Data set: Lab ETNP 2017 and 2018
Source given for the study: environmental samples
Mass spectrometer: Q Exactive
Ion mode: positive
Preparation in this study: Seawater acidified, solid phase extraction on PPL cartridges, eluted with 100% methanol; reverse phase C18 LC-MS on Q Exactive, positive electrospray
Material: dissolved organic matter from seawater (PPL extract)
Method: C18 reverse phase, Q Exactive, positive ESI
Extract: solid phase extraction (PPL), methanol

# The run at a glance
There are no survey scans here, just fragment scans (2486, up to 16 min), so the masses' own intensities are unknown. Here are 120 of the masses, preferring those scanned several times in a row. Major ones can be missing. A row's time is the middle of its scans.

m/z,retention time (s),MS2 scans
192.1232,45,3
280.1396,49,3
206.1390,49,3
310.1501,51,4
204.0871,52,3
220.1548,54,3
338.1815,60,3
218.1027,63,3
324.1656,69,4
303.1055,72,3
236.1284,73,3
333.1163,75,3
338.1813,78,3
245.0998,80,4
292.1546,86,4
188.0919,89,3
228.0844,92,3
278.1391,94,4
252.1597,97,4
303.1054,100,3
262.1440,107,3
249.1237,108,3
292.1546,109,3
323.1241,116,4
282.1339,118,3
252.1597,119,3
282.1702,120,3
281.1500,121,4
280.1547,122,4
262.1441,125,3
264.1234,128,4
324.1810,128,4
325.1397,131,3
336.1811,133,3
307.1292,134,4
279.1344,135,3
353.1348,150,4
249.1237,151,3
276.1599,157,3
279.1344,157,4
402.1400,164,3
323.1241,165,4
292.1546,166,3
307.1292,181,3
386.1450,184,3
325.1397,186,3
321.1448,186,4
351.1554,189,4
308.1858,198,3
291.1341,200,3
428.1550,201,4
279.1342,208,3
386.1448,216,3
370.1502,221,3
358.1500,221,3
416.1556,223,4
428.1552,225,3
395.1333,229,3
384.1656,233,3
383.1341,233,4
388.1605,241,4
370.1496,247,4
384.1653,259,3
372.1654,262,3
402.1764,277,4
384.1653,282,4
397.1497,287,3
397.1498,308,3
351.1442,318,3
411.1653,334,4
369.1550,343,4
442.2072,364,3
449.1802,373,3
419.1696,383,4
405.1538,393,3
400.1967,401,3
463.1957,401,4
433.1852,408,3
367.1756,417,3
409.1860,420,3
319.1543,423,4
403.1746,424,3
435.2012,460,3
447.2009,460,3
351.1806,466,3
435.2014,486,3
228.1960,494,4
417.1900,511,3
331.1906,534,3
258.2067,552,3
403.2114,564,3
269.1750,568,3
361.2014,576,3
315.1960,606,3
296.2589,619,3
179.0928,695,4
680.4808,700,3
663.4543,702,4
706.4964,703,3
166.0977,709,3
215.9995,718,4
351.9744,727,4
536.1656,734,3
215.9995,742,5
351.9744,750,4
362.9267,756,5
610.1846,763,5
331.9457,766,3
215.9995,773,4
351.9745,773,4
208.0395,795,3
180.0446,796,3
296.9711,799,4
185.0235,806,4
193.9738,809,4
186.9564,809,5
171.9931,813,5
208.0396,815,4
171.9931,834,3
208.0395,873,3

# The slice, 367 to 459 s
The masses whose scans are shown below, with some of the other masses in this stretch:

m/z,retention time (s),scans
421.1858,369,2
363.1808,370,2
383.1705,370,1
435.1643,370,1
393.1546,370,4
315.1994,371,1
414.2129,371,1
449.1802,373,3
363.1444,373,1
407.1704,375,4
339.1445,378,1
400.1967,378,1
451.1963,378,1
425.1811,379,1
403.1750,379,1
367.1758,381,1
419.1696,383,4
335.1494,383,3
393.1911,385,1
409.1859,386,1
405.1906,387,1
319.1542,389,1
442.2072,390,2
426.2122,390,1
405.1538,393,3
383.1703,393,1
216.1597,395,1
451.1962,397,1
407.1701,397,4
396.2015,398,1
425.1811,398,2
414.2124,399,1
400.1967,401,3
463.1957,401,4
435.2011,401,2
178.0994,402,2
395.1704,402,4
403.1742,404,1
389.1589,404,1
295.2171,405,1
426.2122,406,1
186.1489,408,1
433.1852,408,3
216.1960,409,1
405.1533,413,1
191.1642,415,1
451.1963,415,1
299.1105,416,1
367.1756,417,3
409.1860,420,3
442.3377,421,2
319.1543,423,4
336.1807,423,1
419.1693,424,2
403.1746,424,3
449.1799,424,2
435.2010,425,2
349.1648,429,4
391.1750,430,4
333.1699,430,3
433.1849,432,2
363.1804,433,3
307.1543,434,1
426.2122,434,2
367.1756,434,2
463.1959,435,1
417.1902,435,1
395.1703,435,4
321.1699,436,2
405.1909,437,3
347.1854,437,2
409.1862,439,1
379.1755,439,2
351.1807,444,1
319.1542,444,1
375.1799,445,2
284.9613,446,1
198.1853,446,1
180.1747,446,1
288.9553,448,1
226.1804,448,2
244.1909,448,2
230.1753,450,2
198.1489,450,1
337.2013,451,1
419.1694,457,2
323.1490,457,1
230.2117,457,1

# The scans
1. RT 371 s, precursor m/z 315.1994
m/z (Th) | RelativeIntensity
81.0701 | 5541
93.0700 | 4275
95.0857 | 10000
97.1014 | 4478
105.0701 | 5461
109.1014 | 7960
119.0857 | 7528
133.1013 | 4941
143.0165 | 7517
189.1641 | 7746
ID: Candidate ion formulas, none certain: C17H31O3S+ 0.58. Under C17H31O3S+: assigned ions: 189.1641 C14H21+, 143.0165 C6H7O2S+, 133.1013 C10H13+, 119.0857 C9H11+, 109.1014 C8H13+, 105.0701 C8H9+, 97.1014 C7H13+, 95.0857 C7H11+, 93.0700 C7H9+, 81.0701 C6H9+.

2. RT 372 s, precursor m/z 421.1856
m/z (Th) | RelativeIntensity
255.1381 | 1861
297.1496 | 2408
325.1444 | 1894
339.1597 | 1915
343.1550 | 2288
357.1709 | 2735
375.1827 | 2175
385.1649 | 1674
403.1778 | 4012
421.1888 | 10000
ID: C22H29O8+; most likely C22H28O8 as [M+H]+. No structure assigned. Estimated probability 0.90.
Peak assignments:
- 255.1381 = C17H19O2+
- 297.1496 = C19H21O3+
- 325.1444 = C20H21O4+
- 339.1597 = C21H23O4+
- 343.1550 = C20H23O5+
- 357.1709 = C21H25O5+
- 385.1649 = C22H25O6+
- 421.1888 = C22H29O8+ (precursor)

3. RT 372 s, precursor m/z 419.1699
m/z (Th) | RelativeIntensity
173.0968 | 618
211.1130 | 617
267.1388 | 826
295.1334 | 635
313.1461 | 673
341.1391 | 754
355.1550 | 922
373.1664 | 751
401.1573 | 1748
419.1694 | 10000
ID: Best ion formula, uncertain: C22H27O8+. This scan alone may not settle the call. Estimated probability 0.90.
Peak assignments:
- 173.0968 = C12H13O+
- 211.1130 = C15H15O+
- 267.1388 = C18H19O2+
- 295.1334 = C19H19O3+
- 341.1391 = C20H21O5+
- 355.1550 = C21H23O5+
- 373.1664 = C21H25O6+
- 419.1694 = C22H27O8+ (precursor)

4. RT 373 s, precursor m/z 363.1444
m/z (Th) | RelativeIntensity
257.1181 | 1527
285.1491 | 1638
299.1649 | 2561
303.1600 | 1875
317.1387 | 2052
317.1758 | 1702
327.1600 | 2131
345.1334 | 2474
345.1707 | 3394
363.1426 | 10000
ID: C19H23O7+; most likely C19H22O7 as [M+H]+. No structure assigned. Estimated probability 0.89.
Peak assignments:
- 257.1181 = C16H17O3+
- 285.1491 = C18H21O3+
- 317.1387 = C18H21O5+
- 345.1334 = C19H21O6+
- 363.1426 = C19H23O7+ (precursor)

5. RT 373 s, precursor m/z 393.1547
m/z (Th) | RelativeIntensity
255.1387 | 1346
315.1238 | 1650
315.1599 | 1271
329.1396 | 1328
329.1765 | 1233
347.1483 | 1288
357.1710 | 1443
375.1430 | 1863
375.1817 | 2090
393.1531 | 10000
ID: Composition C20H25O8+; not identified further. Estimated probability 0.95.
Peak assignments:
- 255.1387 = C17H19O2+
- 315.1238 = C18H19O5+
- 315.1599 = C19H23O4+
- 329.1396 = C19H21O5+
- 347.1483 = C19H23O6+
- 375.1430 = C20H23O7+
- 393.1531 = C20H25O8+ (precursor)

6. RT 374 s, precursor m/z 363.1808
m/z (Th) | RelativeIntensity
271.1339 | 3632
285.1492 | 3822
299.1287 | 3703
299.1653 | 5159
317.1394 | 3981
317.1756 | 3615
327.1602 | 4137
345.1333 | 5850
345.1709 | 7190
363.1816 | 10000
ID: C20H27O6+; most likely C20H26O6 as [M+H]+. No structure assigned. Estimated probability 0.89.
Peak assignments:
- 271.1339 = C17H19O3+
- 285.1492 = C18H21O3+
- 299.1287 = C18H19O4+
- 299.1653 = C19H23O3+
- 317.1394 = C18H21O5+
- 317.1756 = C19H25O4+
- 327.1602 = C20H23O4+
- 345.1709 = C20H25O5+
- 363.1816 = C20H27O6+ (precursor)

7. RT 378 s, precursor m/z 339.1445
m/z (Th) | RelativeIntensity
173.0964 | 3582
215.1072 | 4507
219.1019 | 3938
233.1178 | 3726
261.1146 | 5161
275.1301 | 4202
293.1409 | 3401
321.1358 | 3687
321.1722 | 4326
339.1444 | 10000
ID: C17H23O7+; most likely C17H22O7 as [M+H]+. No structure assigned. Estimated probability 0.92.
Peak assignments:
- 173.0964 = C12H13O+
- 215.1072 = C14H15O2+
- 219.1019 = C13H15O3+
- 233.1178 = C14H17O3+
- 339.1444 = C17H23O7+ (precursor)

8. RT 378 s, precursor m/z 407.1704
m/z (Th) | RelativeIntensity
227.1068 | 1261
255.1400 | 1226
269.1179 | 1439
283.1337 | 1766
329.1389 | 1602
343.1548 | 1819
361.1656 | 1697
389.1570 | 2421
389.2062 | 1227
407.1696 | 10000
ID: C21H27O8+; most likely C21H26O8 as [M+H]+. No structure assigned. Estimated probability 0.83.
Peak assignments:
- 227.1068 = C15H15O2+
- 269.1179 = C17H17O3+
- 283.1337 = C18H19O3+
- 329.1389 = C19H21O5+
- 343.1548 = C20H23O5+
- 361.1656 = C20H25O6+
- 407.1696 = C21H27O8+ (precursor)

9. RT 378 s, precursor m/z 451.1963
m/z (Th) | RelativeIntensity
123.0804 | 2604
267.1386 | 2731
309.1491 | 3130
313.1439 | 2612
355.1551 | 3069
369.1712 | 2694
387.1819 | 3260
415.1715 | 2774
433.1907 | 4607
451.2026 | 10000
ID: Best ion formula, uncertain: C23H31O9+. Estimated probability 0.78.
Peak assignments:
- 123.0804 = C8H11O+
- 267.1386 = C18H19O2+
- 309.1491 = C20H21O3+
- 313.1439 = C19H21O4+
- 355.1551 = C21H23O5+
- 369.1712 = C22H25O5+
- 387.1819 = C22H27O6+

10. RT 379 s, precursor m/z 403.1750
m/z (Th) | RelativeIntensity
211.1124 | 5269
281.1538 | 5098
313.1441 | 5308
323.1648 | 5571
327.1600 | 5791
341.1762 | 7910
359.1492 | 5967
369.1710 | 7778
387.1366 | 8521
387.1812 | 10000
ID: Composition C22H27O7+; not identified further. This scan alone may not settle the call. Estimated probability 0.94.
Candidates for C22H26O7 [M+H]+, with the chance of each:
- C=CCOC(=O)C1C2C3(C)C(=O)OC2(C(O)C2OC23)C2CCC3(O)CC12CC3=C 0.05
- CC(C)C12OC1C1OC13C1(C)CCC4=C(COC4=O)C1CC(C)C31OC(=O)OC21 0.03
- C=C1C(=O)C23C(=O)C(O)C4C(C)(C)C5OCC4(C(=O)C5=COC)C2CCC1C3O 0.03
- none of these 0.89
Peak assignments:
- 211.1124 = C15H15O+
- 281.1538 = C19H21O2+
- 313.1441 = C19H21O4+
- 323.1648 = C21H23O3+
- 327.1600 = C20H23O4+
- 341.1762 = C21H25O4+
- 359.1492 = C20H23O6+

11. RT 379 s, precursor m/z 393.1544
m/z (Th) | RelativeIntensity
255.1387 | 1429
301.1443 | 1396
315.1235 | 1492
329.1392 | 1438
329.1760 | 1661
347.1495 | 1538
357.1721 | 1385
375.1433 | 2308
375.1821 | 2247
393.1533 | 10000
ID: C20H25O8+; most likely C20H24O8 as [M+H]+. No structure assigned. Estimated probability 0.87.
Peak assignments:
- 255.1387 = C17H19O2+
- 301.1443 = C18H21O4+
- 315.1235 = C18H19O5+
- 329.1392 = C19H21O5+
- 347.1495 = C19H23O6+
- 375.1433 = C20H23O7+
- 393.1533 = C20H25O8+ (precursor)

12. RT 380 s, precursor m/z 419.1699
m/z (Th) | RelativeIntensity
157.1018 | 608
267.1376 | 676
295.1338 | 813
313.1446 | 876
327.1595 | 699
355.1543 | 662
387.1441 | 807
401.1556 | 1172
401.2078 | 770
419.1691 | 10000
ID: Best ion formula, uncertain: C22H27O8+. Estimated probability 0.54.
Candidates for C22H26O8 [M+H]+, with the chance of each:
- CC(=O)OC1CC(C(=O)O)C2(C)CCC3C(=O)OC(c4ccoc4)CC3(C)C2C1=O 0.30
- COC(=O)C1CC(OC=O)C(=O)C2C1(C)CCC1C(=O)OC(c3ccoc3)CC12C 0.13
- COC(=O)C1CC(C(=O)O)C(=O)C2C1(C)CCC1C(=O)OC(c3ccoc3)CC12C 0.04
- none of these 0.53
Peak assignments:
- 157.1018 = C12H13+
- 267.1376 = C18H19O2+
- 295.1338 = C19H19O3+
- 313.1446 = C19H21O4+
- 327.1595 = C20H23O4+
- 355.1543 = C21H23O5+
- 387.1441 = C21H23O7+
- 419.1691 = C22H27O8+ (precursor)

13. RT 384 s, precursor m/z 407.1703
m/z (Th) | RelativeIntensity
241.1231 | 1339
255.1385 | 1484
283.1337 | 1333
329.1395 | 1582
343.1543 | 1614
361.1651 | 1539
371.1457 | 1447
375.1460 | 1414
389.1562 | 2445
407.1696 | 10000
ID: C21H27O8+; most likely C21H26O8 as [M+H]+. No structure assigned. Estimated probability 0.76.
Peak assignments:
- 241.1231 = C16H17O2+
- 255.1385 = C17H19O2+
- 283.1337 = C18H19O3+
- 329.1395 = C19H21O5+
- 343.1543 = C20H23O5+
- 361.1651 = C20H25O6+
- 375.1460 = C20H23O7+
- 407.1696 = C21H27O8+ (precursor)

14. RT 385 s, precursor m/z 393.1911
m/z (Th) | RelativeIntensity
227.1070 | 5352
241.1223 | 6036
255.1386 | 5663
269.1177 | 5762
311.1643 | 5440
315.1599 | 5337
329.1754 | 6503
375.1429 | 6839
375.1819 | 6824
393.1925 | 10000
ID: C21H29O7+; most likely C21H28O7 as [M+H]+. No structure assigned. Estimated probability 0.89.
Peak assignments:
- 227.1070 = C15H15O2+
- 241.1223 = C16H17O2+
- 255.1386 = C17H19O2+
- 311.1643 = C20H23O3+
- 315.1599 = C19H23O4+
- 329.1754 = C20H25O4+
- 375.1819 = C21H27O6+
- 393.1925 = C21H29O7+ (precursor)

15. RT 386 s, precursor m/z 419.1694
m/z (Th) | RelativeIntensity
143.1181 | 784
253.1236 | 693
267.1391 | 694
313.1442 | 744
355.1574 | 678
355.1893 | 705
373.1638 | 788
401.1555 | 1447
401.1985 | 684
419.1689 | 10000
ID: Composition C22H27O8+; not identified further. This scan alone may not settle the call. Estimated probability 0.95.
Peak assignments:
- 253.1236 = C17H17O2+
- 267.1391 = C18H19O2+
- 313.1442 = C19H21O4+
- 373.1638 = C21H25O6+
- 419.1689 = C22H27O8+ (precursor)

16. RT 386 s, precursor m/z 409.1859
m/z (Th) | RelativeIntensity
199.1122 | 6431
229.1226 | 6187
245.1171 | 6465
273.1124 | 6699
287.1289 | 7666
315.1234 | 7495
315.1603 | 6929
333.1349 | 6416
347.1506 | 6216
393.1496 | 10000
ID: Best ion formula, uncertain: C21H29O8+. Estimated probability 0.54.
Peak assignments:
- 199.1122 = C14H15O+
- 229.1226 = C15H17O2+
- 245.1171 = C15H17O3+
- 273.1124 = C16H17O4+
- 287.1289 = C17H19O4+
- 315.1234 = C18H19O5+
- 315.1603 = C19H23O4+
- 333.1349 = C18H21O6+
- 347.1506 = C19H23O6+

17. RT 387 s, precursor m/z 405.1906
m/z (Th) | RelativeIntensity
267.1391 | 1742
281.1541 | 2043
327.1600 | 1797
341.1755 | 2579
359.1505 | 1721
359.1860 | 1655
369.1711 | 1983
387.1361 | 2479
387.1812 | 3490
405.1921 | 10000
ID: C22H29O7+; most likely C22H28O7 as [M+H]+. No structure assigned. Estimated probability 0.82.
Peak assignments:
- 267.1391 = C18H19O2+
- 281.1541 = C19H21O2+
- 327.1600 = C20H23O4+
- 341.1755 = C21H25O4+
- 359.1505 = C20H23O6+
- 359.1860 = C21H27O5+
- 369.1711 = C22H25O5+
- 387.1812 = C22H27O6+
- 405.1921 = C22H29O7+ (precursor)

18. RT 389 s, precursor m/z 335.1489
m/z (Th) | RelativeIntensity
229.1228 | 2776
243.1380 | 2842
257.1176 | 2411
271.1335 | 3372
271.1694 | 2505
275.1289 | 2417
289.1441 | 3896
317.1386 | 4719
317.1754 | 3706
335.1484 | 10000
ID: C18H23O6+; most likely C18H22O6 as [M+H]+. No structure assigned. Estimated probability 0.74.
Peak assignments:
- 229.1228 = C15H17O2+
- 243.1380 = C16H19O2+
- 257.1176 = C16H17O3+
- 271.1335 = C17H19O3+
- 275.1289 = C16H19O4+
- 289.1441 = C17H21O4+
- 317.1386 = C18H21O5+
- 335.1484 = C18H23O6+ (precursor)

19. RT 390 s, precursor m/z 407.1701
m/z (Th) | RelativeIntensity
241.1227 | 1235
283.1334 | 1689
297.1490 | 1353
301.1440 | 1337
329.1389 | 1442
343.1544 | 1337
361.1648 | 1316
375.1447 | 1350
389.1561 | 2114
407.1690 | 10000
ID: C21H27O8+; most likely C21H26O8 as [M+H]+. No structure assigned. Estimated probability 0.87.
Peak assignments:
- 241.1227 = C16H17O2+
- 283.1334 = C18H19O3+
- 297.1490 = C19H21O3+
- 301.1440 = C18H21O4+
- 329.1389 = C19H21O5+
- 343.1544 = C20H23O5+
- 361.1648 = C20H25O6+
- 375.1447 = C20H23O7+
- 407.1690 = C21H27O8+ (precursor)

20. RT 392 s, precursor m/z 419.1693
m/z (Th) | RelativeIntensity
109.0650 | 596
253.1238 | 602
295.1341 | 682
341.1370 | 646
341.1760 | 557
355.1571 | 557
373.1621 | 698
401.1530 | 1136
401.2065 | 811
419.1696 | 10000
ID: Composition C22H27O8+; not identified further. Estimated probability 0.93.
Peak assignments:
- 109.0650 = C7H9O+
- 253.1238 = C17H17O2+
- 295.1341 = C19H19O3+
- 341.1760 = C21H25O4+
- 419.1696 = C22H27O8+ (precursor)

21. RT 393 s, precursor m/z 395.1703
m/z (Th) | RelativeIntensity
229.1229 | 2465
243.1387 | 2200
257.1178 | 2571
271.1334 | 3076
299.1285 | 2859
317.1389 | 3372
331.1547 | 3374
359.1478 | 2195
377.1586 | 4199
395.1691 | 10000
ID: C20H27O8+; most likely C20H26O8 as [M+H]+. No structure assigned. Estimated probability 0.96.
Peak assignments:
- 229.1229 = C15H17O2+
- 243.1387 = C16H19O2+
- 257.1178 = C16H17O3+
- 271.1334 = C17H19O3+
- 299.1285 = C18H19O4+
- 317.1389 = C18H21O5+
- 331.1547 = C19H23O5+
- 395.1691 = C20H27O8+ (precursor)

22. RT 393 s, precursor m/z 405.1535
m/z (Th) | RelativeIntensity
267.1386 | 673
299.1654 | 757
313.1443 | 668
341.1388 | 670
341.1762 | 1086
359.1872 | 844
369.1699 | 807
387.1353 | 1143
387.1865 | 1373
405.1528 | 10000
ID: Reads as calcium adduct ion (CaC16H31NO6S+). Estimated probability 0.68.

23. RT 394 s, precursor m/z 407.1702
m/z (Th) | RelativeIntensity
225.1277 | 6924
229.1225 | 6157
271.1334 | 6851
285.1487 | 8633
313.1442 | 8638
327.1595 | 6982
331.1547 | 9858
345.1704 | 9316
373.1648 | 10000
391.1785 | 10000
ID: Best ion formula, uncertain: C21H27O8+. Estimated probability 0.76.
Peak assignments:
- 225.1277 = C16H17O+
- 229.1225 = C15H17O2+
- 271.1334 = C17H19O3+
- 285.1487 = C18H21O3+
- 313.1442 = C19H21O4+
- 327.1595 = C20H23O4+
- 331.1547 = C19H23O5+
- 345.1704 = C20H25O5+

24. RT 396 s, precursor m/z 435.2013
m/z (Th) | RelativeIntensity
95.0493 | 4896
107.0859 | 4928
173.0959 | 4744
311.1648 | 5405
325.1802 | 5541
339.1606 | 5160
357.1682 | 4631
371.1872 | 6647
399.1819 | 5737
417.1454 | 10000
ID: Best ion formula, uncertain: C23H31O8+. Estimated probability 0.54.
Peak assignments:
- 95.0493 = C6H7O+
- 107.0859 = C8H11+
- 173.0959 = C12H13O+
- 311.1648 = C20H23O3+
- 325.1802 = C21H25O3+
- 339.1606 = C21H23O4+
- 371.1872 = C22H27O5+
- 399.1819 = C23H27O6+

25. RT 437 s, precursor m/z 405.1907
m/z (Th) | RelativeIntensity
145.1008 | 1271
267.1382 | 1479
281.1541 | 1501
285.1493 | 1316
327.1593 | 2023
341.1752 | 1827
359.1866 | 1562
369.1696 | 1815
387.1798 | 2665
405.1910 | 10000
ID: C22H29O7+; most likely C22H28O7 as [M+H]+. No structure assigned. Estimated probability 0.82.
Peak assignments:
- 145.1008 = C11H13+
- 267.1382 = C18H19O2+
- 281.1541 = C19H21O2+
- 285.1493 = C18H21O3+
- 327.1593 = C20H23O4+
- 341.1752 = C21H25O4+
- 359.1866 = C21H27O5+
- 369.1696 = C22H25O5+
- 387.1798 = C22H27O6+
- 405.1910 = C22H29O7+ (precursor)

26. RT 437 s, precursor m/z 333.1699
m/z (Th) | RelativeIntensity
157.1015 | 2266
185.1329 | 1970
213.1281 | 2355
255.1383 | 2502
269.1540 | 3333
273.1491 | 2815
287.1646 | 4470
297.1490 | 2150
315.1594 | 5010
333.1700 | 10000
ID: Composition C19H25O5+; not identified further. Estimated probability 1.00.
Peak assignments:
- 157.1015 = C12H13+
- 185.1329 = C14H17+
- 213.1281 = C15H17O+
- 255.1383 = C17H19O2+
- 269.1540 = C18H21O2+
- 273.1491 = C17H21O3+
- 287.1646 = C18H23O3+
- 297.1490 = C19H21O3+
- 315.1594 = C19H23O4+
- 333.1700 = C19H25O5+ (precursor)

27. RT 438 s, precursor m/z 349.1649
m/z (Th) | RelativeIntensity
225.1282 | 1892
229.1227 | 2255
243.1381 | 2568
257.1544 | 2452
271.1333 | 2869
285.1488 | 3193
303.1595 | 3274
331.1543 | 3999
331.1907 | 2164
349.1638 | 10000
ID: Composition C19H25O6+; not identified further. Estimated probability 1.00.
Peak assignments:
- 225.1282 = C16H17O+
- 229.1227 = C15H17O2+
- 243.1381 = C16H19O2+
- 257.1544 = C17H21O2+
- 271.1333 = C17H19O3+
- 285.1488 = C18H21O3+
- 303.1595 = C18H23O4+
- 331.1543 = C19H23O5+
- 349.1638 = C19H25O6+ (precursor)

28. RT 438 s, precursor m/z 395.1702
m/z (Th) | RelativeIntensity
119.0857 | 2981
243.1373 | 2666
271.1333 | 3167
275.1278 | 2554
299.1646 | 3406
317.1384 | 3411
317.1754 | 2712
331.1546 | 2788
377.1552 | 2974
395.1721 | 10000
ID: C20H27O8+; most likely C20H26O8 as [M+H]+. No structure assigned. Estimated probability 0.92.
Peak assignments:
- 119.0857 = C9H11+
- 271.1333 = C17H19O3+
- 275.1278 = C16H19O4+
- 299.1646 = C19H23O3+
- 317.1384 = C18H21O5+
- 317.1754 = C19H25O4+
- 331.1546 = C19H23O5+
- 395.1721 = C20H27O8+ (precursor)

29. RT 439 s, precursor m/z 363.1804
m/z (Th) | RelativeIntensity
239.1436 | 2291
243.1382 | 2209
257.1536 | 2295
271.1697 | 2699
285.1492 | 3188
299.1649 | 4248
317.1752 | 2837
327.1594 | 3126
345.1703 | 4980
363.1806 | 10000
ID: Composition C20H27O6+; not identified further. Estimated probability 1.00.
Peak assignments:
- 239.1436 = C17H19O+
- 243.1382 = C16H19O2+
- 257.1536 = C17H21O2+
- 271.1697 = C18H23O2+
- 285.1492 = C18H21O3+
- 299.1649 = C19H23O3+
- 317.1752 = C19H25O4+
- 327.1594 = C20H23O4+
- 345.1703 = C20H25O5+
- 363.1806 = C20H27O6+ (precursor)

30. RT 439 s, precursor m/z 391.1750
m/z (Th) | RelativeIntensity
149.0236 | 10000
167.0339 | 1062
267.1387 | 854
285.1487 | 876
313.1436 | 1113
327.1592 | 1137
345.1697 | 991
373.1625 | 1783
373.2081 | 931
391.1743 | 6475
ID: Composition C21H27O7+; not identified further. Estimated probability 1.00.
Peak assignments:
- 149.0236 = C8H5O3+
- 167.0339 = C8H7O4+
- 267.1387 = C18H19O2+
- 285.1487 = C18H21O3+
- 313.1436 = C19H21O4+
- 327.1592 = C20H23O4+
- 345.1697 = C20H25O5+
- 391.1743 = C21H27O7+ (precursor)

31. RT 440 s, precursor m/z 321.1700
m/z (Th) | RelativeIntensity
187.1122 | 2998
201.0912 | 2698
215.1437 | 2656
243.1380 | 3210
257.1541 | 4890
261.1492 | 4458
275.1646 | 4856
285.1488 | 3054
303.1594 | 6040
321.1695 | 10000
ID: Composition C18H25O5+; not identified further. Estimated probability 1.00.
Peak assignments:
- 187.1122 = C13H15O+
- 201.0912 = C13H13O2+
- 215.1437 = C15H19O+
- 243.1380 = C16H19O2+
- 257.1541 = C17H21O2+
- 261.1492 = C16H21O3+
- 275.1646 = C17H23O3+
- 285.1488 = C18H21O3+
- 303.1594 = C18H23O4+
- 321.1695 = C18H25O5+ (precursor)

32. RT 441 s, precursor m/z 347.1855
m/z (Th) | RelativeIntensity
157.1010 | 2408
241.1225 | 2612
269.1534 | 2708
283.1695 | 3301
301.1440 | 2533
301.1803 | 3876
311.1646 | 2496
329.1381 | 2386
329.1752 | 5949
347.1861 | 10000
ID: Composition C20H27O5+; not identified further. Estimated probability 1.00.
Peak assignments:
- 157.1010 = C12H13+
- 241.1225 = C16H17O2+
- 269.1534 = C18H21O2+
- 283.1695 = C19H23O2+
- 301.1440 = C18H21O4+
- 301.1803 = C19H25O3+
- 311.1646 = C20H23O3+
- 329.1752 = C20H25O4+
- 347.1861 = C20H27O5+ (precursor)

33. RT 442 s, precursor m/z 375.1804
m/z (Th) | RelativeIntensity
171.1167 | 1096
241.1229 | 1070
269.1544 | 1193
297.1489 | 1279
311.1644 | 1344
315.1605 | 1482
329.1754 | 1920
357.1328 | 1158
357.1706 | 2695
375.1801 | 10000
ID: Composition C21H27O6+; not identified further. Estimated probability 1.00.
Peak assignments:
- 171.1167 = C13H15+
- 241.1229 = C16H17O2+
- 269.1544 = C18H21O2+
- 297.1489 = C19H21O3+
- 311.1644 = C20H23O3+
- 315.1605 = C19H23O4+
- 329.1754 = C20H25O4+
- 357.1706 = C21H25O5+
- 375.1801 = C21H27O6+ (precursor)

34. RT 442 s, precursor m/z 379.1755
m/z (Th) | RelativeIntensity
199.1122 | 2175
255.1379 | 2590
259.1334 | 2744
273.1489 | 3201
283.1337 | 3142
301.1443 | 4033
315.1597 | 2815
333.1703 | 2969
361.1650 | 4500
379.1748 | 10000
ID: C20H27O7+; most likely C20H26O7 as [M+H]+. No structure assigned. Estimated probability 0.90.
Peak assignments:
- 199.1122 = C14H15O+
- 255.1379 = C17H19O2+
- 259.1334 = C16H19O3+
- 273.1489 = C17H21O3+
- 283.1337 = C18H19O3+
- 301.1443 = C18H21O4+
- 315.1597 = C19H23O4+
- 333.1703 = C19H25O5+
- 361.1650 = C20H25O6+
- 379.1748 = C20H27O7+ (precursor)

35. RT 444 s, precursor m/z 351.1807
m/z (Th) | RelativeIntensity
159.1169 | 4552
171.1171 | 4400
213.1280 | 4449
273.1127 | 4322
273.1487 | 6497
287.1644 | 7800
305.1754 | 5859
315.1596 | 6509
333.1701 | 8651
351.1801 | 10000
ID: C19H27O6+; most likely C19H26O6 as [M+H]+. No structure assigned. Estimated probability 0.92.
Peak assignments:
- 159.1169 = C12H15+
- 171.1171 = C13H15+
- 213.1280 = C15H17O+
- 273.1127 = C16H17O4+
- 273.1487 = C17H21O3+
- 287.1644 = C18H23O3+
- 305.1754 = C18H25O4+
- 315.1596 = C19H23O4+
- 333.1701 = C19H25O5+
- 351.1801 = C19H27O6+ (precursor)

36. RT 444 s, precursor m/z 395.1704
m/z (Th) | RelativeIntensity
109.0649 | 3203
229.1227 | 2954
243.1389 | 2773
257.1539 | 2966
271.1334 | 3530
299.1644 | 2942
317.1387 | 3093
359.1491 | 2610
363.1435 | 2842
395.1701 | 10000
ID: C20H27O8+; most likely C20H26O8 as [M+H]+. No structure assigned. Estimated probability 0.92.
Candidates for C20H26O8 [M+H]+, with the chance of each:
- Glaucarubolone, CC1=CC(=O)C(O)C2(C)C1CC1OC(=O)C(O)C3C(C)C(O)C4(O)OCC13C42 0.15
- C=C1CC2OC(=O)C(C)C2C(CC(=O)O)(C(=O)OC)C1CCC(C)=CC(=O)O 0.10
- CC1COC2C(O)C34C5CC(C(C)(C)C)C36CC(=O)OC6OC4(C(=O)O5)C12O 0.04
- none of these 0.71
Peak assignments:
- 109.0649 = C7H9O+
- 229.1227 = C15H17O2+
- 243.1389 = C16H19O2+
- 257.1539 = C17H21O2+
- 271.1334 = C17H19O3+
- 299.1644 = C19H23O3+
- 317.1387 = C18H21O5+
- 359.1491 = C20H23O6+
- 363.1435 = C19H23O7+
- 395.1701 = C20H27O8+ (precursor)

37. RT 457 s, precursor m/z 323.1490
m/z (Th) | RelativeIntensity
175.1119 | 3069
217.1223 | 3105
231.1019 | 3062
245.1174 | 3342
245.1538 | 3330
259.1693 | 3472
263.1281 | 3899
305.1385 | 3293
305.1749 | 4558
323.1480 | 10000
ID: C17H23O6+; most likely C17H22O6 as [M+H]+. No structure assigned. Estimated probability 0.79.
Peak assignments:
- 175.1119 = C12H15O+
- 217.1223 = C14H17O2+
- 231.1019 = C14H15O3+
- 245.1174 = C15H17O3+
- 245.1538 = C16H21O2+
- 263.1281 = C15H19O4+
- 305.1385 = C17H21O5+
- 323.1480 = C17H23O6+ (precursor)

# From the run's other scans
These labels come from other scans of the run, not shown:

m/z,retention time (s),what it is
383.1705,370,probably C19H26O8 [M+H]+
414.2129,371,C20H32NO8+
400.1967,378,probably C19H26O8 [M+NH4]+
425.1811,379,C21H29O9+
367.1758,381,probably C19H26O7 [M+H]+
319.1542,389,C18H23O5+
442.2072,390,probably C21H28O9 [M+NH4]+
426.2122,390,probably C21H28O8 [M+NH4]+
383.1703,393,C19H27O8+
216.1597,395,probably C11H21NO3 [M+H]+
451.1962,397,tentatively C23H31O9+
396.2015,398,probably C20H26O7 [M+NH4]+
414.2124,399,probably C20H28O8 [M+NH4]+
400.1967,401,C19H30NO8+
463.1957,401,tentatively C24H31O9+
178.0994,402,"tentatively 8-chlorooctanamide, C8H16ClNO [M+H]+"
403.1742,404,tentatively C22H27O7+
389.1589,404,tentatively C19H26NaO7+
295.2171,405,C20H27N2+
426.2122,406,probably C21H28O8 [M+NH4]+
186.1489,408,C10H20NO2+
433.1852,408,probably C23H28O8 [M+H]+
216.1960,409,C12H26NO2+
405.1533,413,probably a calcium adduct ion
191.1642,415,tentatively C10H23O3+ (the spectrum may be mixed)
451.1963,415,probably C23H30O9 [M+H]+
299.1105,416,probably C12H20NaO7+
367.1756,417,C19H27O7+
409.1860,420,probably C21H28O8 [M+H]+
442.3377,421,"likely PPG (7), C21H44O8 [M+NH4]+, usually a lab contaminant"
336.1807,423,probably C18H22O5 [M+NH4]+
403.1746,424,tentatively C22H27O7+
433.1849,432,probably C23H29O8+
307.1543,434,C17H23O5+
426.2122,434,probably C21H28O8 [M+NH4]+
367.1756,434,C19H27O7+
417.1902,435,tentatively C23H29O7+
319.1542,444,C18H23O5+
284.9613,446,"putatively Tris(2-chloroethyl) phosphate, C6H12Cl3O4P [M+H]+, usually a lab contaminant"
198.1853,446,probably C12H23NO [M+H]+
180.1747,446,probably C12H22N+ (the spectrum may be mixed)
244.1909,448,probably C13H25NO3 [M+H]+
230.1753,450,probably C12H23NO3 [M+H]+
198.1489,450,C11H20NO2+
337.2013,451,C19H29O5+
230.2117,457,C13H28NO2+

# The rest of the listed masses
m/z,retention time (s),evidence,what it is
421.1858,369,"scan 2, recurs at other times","probably C22H28O8 [M+H]+ (perhaps background, or a peak's tail)"
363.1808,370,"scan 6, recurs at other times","probably C20H26O6 [M+H]+ (perhaps background, or a peak's tail)"
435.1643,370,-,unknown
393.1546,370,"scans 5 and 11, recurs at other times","probably C20H24O8 [M+H]+ (perhaps background, or a peak's tail)"
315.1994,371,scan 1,unknown
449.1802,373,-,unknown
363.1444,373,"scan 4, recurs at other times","probably C19H22O7 [M+H]+ (perhaps background, or a peak's tail)"
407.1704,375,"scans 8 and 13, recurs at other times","probably C21H26O8 [M+H]+ (perhaps background, or a peak's tail)"
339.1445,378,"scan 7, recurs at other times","probably C17H22O7 [M+H]+ (perhaps background, or a peak's tail)"
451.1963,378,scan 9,tentatively C23H31O9+
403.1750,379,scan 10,probably C22H27O7+
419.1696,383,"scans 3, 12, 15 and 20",tentatively C22H27O8+
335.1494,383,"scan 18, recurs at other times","probably C18H22O6 [M+H]+ (perhaps background, or a peak's tail)"
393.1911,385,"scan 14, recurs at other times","probably C21H28O7 [M+H]+ (perhaps background, or a peak's tail)"
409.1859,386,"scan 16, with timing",probably [M+H]+ of the molecule that gives 426.2122 (C21H28O8)
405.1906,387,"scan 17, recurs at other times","probably C22H28O7 [M+H]+ (perhaps background, or a peak's tail)"
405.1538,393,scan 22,probably a calcium adduct ion
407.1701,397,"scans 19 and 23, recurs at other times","probably C21H26O8 [M+H]+ (perhaps background, or a peak's tail)"
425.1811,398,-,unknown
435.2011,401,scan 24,tentatively C23H31O8+
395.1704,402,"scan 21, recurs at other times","probably C20H26O8 [M+H]+ (perhaps background, or a peak's tail)"
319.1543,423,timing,probably [M+H]+ of the molecule that gives 336.1807 (C18H22O5)
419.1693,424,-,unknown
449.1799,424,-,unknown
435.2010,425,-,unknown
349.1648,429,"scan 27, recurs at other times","C19H25O6+ (perhaps background, or a peak's tail)"
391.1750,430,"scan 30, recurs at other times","C21H27O7+ (perhaps background, or a peak's tail)"
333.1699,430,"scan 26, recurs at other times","C19H25O5+ (perhaps background, or a peak's tail)"
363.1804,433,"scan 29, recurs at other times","C20H27O6+ (perhaps background, or a peak's tail)"
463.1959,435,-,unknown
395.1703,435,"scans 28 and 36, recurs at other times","probably C20H26O8 [M+H]+ (perhaps background, or a peak's tail)"
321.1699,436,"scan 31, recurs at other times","C18H25O5+ (perhaps background, or a peak's tail)"
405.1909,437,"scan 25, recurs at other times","probably C22H28O7 [M+H]+ (perhaps background, or a peak's tail)"
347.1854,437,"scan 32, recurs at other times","C20H27O5+ (perhaps background, or a peak's tail)"
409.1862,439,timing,probably [M+H]+ of the molecule that gives 426.2122 (C21H28O8)
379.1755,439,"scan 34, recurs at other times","probably C20H26O7 [M+H]+ (perhaps background, or a peak's tail)"
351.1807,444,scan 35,probably C19H26O6 [M+H]+
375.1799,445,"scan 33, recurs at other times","C21H27O6+ (perhaps background, or a peak's tail)"
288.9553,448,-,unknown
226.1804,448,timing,probably [M+H-H2O]+ of the molecule that gives 244.1909 (C13H25NO3)
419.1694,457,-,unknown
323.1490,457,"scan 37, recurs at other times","probably C17H22O6 [M+H]+ (perhaps background, or a peak's tail)"

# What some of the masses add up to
- At 390 s, 2 masses probably come from one molecule, C21H28O8: 426.2122 [M+NH4]+ and 409.1859 [M+H]+.
- At 423 s, 2 masses probably come from one molecule, C18H22O5: 336.1807 [M+NH4]+ and 319.1543 [M+H]+.
- At 434 s, 2 masses probably come from one molecule, C21H28O8: 426.2122 [M+NH4]+ and 409.1862 [M+H]+.
- At 448 s, 2 masses probably come from one molecule, C13H25NO3: 244.1909 [M+H]+ and 226.1804 [M+H-H2O]+.